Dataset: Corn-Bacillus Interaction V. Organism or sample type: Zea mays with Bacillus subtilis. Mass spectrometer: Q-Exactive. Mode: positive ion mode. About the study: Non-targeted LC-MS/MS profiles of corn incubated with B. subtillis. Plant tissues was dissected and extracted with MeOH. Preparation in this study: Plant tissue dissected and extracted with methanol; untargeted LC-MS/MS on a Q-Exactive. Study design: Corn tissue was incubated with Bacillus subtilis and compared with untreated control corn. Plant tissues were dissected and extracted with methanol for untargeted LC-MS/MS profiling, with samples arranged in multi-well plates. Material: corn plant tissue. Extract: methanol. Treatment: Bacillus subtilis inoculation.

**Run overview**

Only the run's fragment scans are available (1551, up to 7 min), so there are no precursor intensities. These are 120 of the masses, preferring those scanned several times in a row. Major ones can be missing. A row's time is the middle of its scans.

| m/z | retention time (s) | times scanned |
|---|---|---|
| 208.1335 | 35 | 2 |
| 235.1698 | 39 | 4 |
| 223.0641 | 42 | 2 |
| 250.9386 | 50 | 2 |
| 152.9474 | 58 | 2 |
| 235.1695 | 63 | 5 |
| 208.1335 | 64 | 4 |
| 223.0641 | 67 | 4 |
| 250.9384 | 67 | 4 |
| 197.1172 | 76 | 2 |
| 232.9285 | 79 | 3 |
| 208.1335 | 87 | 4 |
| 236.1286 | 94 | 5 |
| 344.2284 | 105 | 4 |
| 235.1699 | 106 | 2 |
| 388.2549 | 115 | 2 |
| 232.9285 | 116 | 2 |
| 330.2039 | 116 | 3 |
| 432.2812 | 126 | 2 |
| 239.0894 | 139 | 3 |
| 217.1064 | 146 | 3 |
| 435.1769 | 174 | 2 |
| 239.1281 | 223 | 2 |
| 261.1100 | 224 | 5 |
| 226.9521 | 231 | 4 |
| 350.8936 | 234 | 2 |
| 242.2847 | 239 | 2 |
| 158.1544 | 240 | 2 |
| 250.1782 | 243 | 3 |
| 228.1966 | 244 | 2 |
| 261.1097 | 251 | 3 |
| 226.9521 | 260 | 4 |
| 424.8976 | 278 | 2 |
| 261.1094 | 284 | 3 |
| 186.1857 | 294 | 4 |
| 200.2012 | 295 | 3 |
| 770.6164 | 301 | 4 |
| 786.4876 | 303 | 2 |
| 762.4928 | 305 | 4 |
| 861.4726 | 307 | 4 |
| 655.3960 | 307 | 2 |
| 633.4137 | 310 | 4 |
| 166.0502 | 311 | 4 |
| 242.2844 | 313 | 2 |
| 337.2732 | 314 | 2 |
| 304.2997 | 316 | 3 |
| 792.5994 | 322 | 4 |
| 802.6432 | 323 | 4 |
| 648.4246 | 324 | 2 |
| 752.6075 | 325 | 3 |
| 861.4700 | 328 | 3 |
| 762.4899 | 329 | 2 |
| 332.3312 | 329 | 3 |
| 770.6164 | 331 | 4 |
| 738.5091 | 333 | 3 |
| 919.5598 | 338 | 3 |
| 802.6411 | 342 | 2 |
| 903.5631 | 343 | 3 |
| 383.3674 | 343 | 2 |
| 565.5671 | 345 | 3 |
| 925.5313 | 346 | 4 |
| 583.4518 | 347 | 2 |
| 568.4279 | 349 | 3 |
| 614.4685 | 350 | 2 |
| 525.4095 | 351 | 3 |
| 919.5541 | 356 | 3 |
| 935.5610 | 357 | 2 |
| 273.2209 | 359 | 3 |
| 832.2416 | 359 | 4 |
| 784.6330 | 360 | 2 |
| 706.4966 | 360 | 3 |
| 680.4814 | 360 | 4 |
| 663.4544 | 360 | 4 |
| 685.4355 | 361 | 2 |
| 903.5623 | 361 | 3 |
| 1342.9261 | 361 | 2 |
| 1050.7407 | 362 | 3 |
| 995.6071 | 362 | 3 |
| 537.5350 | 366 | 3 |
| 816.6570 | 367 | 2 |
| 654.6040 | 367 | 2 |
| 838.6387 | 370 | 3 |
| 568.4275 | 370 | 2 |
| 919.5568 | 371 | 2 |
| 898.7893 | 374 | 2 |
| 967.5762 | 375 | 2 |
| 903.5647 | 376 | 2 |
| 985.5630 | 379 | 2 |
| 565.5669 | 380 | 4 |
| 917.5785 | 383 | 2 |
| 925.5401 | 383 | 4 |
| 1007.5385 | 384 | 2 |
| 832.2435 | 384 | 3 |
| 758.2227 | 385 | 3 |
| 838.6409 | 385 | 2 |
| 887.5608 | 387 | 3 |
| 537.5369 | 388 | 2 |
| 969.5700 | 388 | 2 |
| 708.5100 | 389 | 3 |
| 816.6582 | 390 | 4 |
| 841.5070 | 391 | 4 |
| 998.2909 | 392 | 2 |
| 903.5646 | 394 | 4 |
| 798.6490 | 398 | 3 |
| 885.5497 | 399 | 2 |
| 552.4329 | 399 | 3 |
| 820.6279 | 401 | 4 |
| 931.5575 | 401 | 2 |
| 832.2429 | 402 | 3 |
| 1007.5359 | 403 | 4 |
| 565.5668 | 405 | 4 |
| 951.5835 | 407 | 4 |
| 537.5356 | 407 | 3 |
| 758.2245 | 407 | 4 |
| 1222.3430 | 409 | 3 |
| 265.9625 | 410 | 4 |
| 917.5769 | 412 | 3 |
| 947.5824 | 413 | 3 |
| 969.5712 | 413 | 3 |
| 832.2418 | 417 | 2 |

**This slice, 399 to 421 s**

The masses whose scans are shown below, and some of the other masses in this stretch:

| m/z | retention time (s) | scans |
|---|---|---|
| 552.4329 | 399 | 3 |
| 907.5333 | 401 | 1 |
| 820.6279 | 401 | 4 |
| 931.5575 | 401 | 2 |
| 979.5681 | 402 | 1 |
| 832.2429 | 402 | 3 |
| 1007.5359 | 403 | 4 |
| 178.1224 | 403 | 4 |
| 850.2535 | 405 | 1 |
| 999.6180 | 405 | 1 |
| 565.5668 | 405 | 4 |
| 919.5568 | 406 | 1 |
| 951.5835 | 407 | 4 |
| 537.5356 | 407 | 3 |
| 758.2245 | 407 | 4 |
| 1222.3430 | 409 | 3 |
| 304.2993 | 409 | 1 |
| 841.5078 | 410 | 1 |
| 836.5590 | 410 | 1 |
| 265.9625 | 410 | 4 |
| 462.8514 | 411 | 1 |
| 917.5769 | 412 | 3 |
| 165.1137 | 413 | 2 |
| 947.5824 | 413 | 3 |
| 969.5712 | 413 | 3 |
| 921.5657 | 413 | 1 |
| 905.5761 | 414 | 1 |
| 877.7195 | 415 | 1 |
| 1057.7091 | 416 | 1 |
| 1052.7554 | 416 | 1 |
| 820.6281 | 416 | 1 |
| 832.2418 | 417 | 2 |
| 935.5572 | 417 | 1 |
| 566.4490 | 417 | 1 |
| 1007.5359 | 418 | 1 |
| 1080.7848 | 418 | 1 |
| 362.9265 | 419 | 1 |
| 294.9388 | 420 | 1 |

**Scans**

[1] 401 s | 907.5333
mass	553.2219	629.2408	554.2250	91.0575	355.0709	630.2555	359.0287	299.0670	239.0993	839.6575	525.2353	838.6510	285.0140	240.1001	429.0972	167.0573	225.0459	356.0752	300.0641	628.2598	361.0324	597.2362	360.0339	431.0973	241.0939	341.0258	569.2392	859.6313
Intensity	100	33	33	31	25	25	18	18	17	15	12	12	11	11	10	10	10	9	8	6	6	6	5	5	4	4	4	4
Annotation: C55H72N4NaO6+; most likely C55H72N4O6 as [M+Na]+. No structure assigned. (p = 0.84). Class: Tetrapyrroles and derivatives. Another ion of the same compound would help confirm this.
Peak formulas, by exact mass:
- 240.1001 C13H15NNaO2+
- 300.0641 C17H11NNaO3+
- 525.2353 C30H34N2NaO5+
- 630.2555 C36H37N3NaO6+

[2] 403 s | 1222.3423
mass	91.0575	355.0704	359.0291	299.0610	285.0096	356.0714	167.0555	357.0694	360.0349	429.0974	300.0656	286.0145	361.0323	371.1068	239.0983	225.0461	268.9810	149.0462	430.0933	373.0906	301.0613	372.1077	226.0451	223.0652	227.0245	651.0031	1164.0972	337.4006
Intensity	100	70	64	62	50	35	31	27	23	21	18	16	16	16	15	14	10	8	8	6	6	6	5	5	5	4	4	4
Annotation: Likely siloxane background ion. (p = 0.95)

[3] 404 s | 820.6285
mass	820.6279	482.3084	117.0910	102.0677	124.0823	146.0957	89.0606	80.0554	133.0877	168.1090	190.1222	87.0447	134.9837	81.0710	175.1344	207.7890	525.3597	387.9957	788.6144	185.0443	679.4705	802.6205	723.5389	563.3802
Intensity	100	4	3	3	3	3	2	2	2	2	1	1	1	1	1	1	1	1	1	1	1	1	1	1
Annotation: Likely the lipid HexCer 40:2;O3 (C46H87NO9, [M+Na]+). Another ion of the same compound would help confirm this. (p = 0.87).
Peak formulas, by exact mass:
- 81.0710 C6H9+
- 87.0447 C4H7O2+
- 117.0910 C6H13O2+
- 146.0957 C10H12N+
- 185.0443 C8H9O5+
- 190.1222 C12H16NO+
- 482.3084 C24H45NNaO7+
- 563.3802 C30H54NNaO7+•
- 802.6205 C46H85NNaO8+ (loss of H2O)
- 820.6279 precursor

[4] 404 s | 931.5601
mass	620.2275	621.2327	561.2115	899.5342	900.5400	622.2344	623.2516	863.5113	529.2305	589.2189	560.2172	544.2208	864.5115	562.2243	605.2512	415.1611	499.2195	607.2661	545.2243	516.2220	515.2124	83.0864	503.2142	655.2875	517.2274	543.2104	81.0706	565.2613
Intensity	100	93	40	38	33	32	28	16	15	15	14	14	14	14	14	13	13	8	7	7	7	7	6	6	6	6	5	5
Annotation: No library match. No confident formula. Neutral losses: CH4O to 899.5342. By mass alone: 83.0864 C6H11+, 81.0706 C6H9+.

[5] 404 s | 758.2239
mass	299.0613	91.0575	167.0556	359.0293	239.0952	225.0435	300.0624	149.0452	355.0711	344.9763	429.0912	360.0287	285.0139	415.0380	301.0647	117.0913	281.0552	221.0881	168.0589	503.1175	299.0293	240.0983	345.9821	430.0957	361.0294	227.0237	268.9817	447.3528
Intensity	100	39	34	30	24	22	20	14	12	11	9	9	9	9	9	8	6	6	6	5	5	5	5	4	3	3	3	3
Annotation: Likely siloxane background ion. (p = 0.95)

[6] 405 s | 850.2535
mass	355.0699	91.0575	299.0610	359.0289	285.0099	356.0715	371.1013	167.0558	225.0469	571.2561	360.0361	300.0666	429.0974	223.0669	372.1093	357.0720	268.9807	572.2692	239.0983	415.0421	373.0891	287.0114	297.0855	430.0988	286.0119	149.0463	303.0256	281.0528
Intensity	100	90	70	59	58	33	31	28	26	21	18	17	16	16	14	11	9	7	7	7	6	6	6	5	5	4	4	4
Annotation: Likely siloxane background ion. (p = 0.95)

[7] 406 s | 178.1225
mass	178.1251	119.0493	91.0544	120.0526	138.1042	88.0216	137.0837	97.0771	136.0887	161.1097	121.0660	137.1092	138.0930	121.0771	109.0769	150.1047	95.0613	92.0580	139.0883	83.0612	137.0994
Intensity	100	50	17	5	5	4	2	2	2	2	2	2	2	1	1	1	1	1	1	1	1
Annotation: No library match. Candidate ion formulas, none certain: C11H16NO+ 0.53. Top candidate: [M+H]+ of C11H15NO. Assuming C11H16NO+: assigned ions: 119.0493 C8H7O+, 91.0544 C7H7+. Neutral losses: C3H9N to 119.0493.

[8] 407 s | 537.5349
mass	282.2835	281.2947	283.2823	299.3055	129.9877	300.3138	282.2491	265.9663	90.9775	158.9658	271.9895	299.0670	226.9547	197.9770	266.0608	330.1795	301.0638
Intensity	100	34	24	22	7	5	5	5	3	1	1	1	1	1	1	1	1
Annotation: Tentative composition C34H69N2O2+. This scan alone may not settle the call. Some main peaks are unassigned, so the spectrum may be mixed.

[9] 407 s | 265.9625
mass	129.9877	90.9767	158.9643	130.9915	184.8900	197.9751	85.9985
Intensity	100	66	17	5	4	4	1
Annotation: Likely inorganic or metal-containing ion. (p = 0.80)

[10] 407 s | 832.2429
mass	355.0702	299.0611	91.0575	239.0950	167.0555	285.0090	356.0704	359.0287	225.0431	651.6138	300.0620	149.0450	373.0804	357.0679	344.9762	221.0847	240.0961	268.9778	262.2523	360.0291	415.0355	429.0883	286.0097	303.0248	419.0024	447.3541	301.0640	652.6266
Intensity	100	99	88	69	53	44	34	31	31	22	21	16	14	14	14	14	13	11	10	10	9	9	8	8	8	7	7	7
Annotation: Likely siloxane background ion. (p = 0.95)

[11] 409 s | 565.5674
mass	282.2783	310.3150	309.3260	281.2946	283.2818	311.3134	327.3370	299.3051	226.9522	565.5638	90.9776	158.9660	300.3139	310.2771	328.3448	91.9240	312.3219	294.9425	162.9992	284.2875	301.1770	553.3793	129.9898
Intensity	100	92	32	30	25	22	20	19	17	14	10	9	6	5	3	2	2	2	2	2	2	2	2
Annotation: [M+H]+ of C36H72N2O2; probably N-[2-(hexadecanoylamino)ethyl]octadecanamide, CCCCCCCCCCCCCCCCCC(=O)NCCNC(=O)CCCCCCCCCCCCCCC or a near isomer. (p = 0.71). Class: Fatty Acyls. This scan alone may not settle the call.
Peak formulas, by exact mass:
- 281.2946 C18H37N2+
- 282.2783 C18H36NO+
- 299.3051 C18H39N2O+
- 309.3260 C20H41N2+
- 327.3370 C20H43N2O+
- 565.5638 precursor

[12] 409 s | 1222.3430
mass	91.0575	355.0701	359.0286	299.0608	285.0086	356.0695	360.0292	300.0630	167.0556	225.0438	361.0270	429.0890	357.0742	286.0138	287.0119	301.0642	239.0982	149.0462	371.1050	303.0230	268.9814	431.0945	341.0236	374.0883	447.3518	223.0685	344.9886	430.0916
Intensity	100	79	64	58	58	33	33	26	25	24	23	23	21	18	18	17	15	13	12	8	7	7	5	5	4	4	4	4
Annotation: Likely siloxane background ion. (p = 0.95)

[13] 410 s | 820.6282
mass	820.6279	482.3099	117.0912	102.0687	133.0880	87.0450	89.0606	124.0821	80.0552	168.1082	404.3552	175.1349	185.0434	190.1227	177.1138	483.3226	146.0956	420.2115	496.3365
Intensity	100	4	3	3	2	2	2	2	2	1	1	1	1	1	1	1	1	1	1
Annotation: Likely the lipid HexCer 40:2;O3 (C46H87NO9, [M+Na]+). Another ion of the same compound would help confirm this. (p = 0.88).
Peak formulas, by exact mass:
- 87.0450 C4H7O2+
- 117.0912 C6H13O2+
- 175.1349 C12H17N+•
- 185.0434 C6H10NaO5+
- 190.1227 C12H16NO+
- 404.3552 C26H46NO2+
- 483.3226 C26H45NO7+•
- 820.6279 precursor

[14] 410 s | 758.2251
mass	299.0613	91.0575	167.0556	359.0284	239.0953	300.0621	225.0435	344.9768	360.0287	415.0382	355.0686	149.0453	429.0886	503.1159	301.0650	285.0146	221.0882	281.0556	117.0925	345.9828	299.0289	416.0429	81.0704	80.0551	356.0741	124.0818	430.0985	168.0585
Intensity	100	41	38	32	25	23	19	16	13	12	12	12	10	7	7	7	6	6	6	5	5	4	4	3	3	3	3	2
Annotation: Likely siloxane background ion. (p = 0.95)

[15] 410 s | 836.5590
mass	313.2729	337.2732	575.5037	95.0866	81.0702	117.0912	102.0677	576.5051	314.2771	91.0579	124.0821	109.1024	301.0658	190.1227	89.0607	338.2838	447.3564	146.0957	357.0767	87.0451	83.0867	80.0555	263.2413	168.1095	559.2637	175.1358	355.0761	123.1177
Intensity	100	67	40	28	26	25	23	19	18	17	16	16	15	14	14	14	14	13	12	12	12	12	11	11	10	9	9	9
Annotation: Level 3: SQDG 16:0_18:2 | C43H78O12S | [M+NH4]+.
Peak formulas, by exact mass:
- 81.0702 C6H9+
- 87.0451 C4H7O2+
- 91.0579 C4H11S+
- 95.0866 C7H11+
- 117.0912 C6H13O2+
- 123.1177 C9H15+
- 146.0957 C10H12N+
- 190.1227 C12H16NO+
- 313.2729 C19H37O3+
- 337.2732 C21H37O3+
- 338.2838 C24H36N+
- 575.5037 C37H67O4+

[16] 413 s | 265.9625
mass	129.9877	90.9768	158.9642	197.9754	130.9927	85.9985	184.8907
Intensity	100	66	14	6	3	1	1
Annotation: Likely inorganic or metal-containing ion. (p = 0.80)

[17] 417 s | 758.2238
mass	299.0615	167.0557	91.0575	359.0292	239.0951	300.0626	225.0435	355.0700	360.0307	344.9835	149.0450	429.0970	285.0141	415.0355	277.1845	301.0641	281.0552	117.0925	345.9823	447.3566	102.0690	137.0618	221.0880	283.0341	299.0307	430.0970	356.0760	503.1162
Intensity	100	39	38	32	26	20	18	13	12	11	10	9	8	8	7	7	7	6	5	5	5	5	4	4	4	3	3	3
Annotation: Likely siloxane background ion. (p = 0.95)

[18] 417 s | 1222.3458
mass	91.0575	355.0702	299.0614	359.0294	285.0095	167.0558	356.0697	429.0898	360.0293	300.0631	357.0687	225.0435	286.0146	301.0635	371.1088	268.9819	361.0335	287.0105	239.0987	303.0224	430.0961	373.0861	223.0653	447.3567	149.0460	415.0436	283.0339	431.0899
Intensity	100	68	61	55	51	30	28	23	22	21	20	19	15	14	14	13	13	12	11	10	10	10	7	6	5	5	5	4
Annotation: Likely siloxane background ion. (p = 0.95)

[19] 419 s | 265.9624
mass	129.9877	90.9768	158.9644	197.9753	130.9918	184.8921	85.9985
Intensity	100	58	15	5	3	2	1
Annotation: Likely inorganic or metal-containing ion. (p = 0.80)

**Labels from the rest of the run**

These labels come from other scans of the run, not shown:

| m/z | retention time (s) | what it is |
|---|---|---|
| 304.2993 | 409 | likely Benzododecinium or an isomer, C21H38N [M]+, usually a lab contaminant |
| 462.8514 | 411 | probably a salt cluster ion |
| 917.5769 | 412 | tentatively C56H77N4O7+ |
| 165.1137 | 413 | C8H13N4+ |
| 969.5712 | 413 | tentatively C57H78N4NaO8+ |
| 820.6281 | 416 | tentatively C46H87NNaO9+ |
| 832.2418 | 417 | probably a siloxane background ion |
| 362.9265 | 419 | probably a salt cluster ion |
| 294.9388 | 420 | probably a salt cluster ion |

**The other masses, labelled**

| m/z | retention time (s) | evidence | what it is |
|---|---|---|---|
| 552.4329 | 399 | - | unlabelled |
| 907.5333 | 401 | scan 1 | probably C55H72N4O6 [M+Na]+ |
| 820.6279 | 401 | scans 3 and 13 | likely HexCer 40:2;O3, C46H87NO9 [M+Na]+ |
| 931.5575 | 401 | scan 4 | unlabelled |
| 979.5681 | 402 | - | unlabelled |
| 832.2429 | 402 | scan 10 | probably a siloxane background ion |
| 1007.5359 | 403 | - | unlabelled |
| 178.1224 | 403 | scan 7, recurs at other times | unlabelled (perhaps background, or a peak's tail) |
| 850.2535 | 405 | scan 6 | probably a siloxane background ion |
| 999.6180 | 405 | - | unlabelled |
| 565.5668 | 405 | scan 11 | likely N-[2-(hexadecanoylamino)ethyl]octadecanamide or an isomer, C36H72N2O2 [M+H]+, usually a lab contaminant |
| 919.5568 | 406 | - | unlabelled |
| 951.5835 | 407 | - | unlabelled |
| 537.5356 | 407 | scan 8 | tentatively C34H69N2O2+ (the spectrum may be mixed) |
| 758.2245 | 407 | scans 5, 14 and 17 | probably a siloxane background ion |
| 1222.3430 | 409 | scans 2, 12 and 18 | probably a siloxane background ion |
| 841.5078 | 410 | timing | probably [M+Na]+ of the molecule that gives 836.5590 (SQDG 16:0_18:2) |
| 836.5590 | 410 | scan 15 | SQDG 16:0_18:2, C43H78O12S [M+NH4]+ |
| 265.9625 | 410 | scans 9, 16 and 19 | probably an inorganic or metal-containing ion |
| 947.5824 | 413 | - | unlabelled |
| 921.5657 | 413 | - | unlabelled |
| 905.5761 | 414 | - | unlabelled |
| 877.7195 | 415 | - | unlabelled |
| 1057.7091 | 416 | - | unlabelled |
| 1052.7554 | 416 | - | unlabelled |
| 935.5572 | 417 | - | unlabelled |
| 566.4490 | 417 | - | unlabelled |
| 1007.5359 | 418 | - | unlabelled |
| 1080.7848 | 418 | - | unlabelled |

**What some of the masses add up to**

- At 410 s, 2 masses probably come from one molecule, SQDG 16:0_18:2 (C43H78O12S): 836.5590 [M+NH4]+ and 841.5078 [M+Na]+.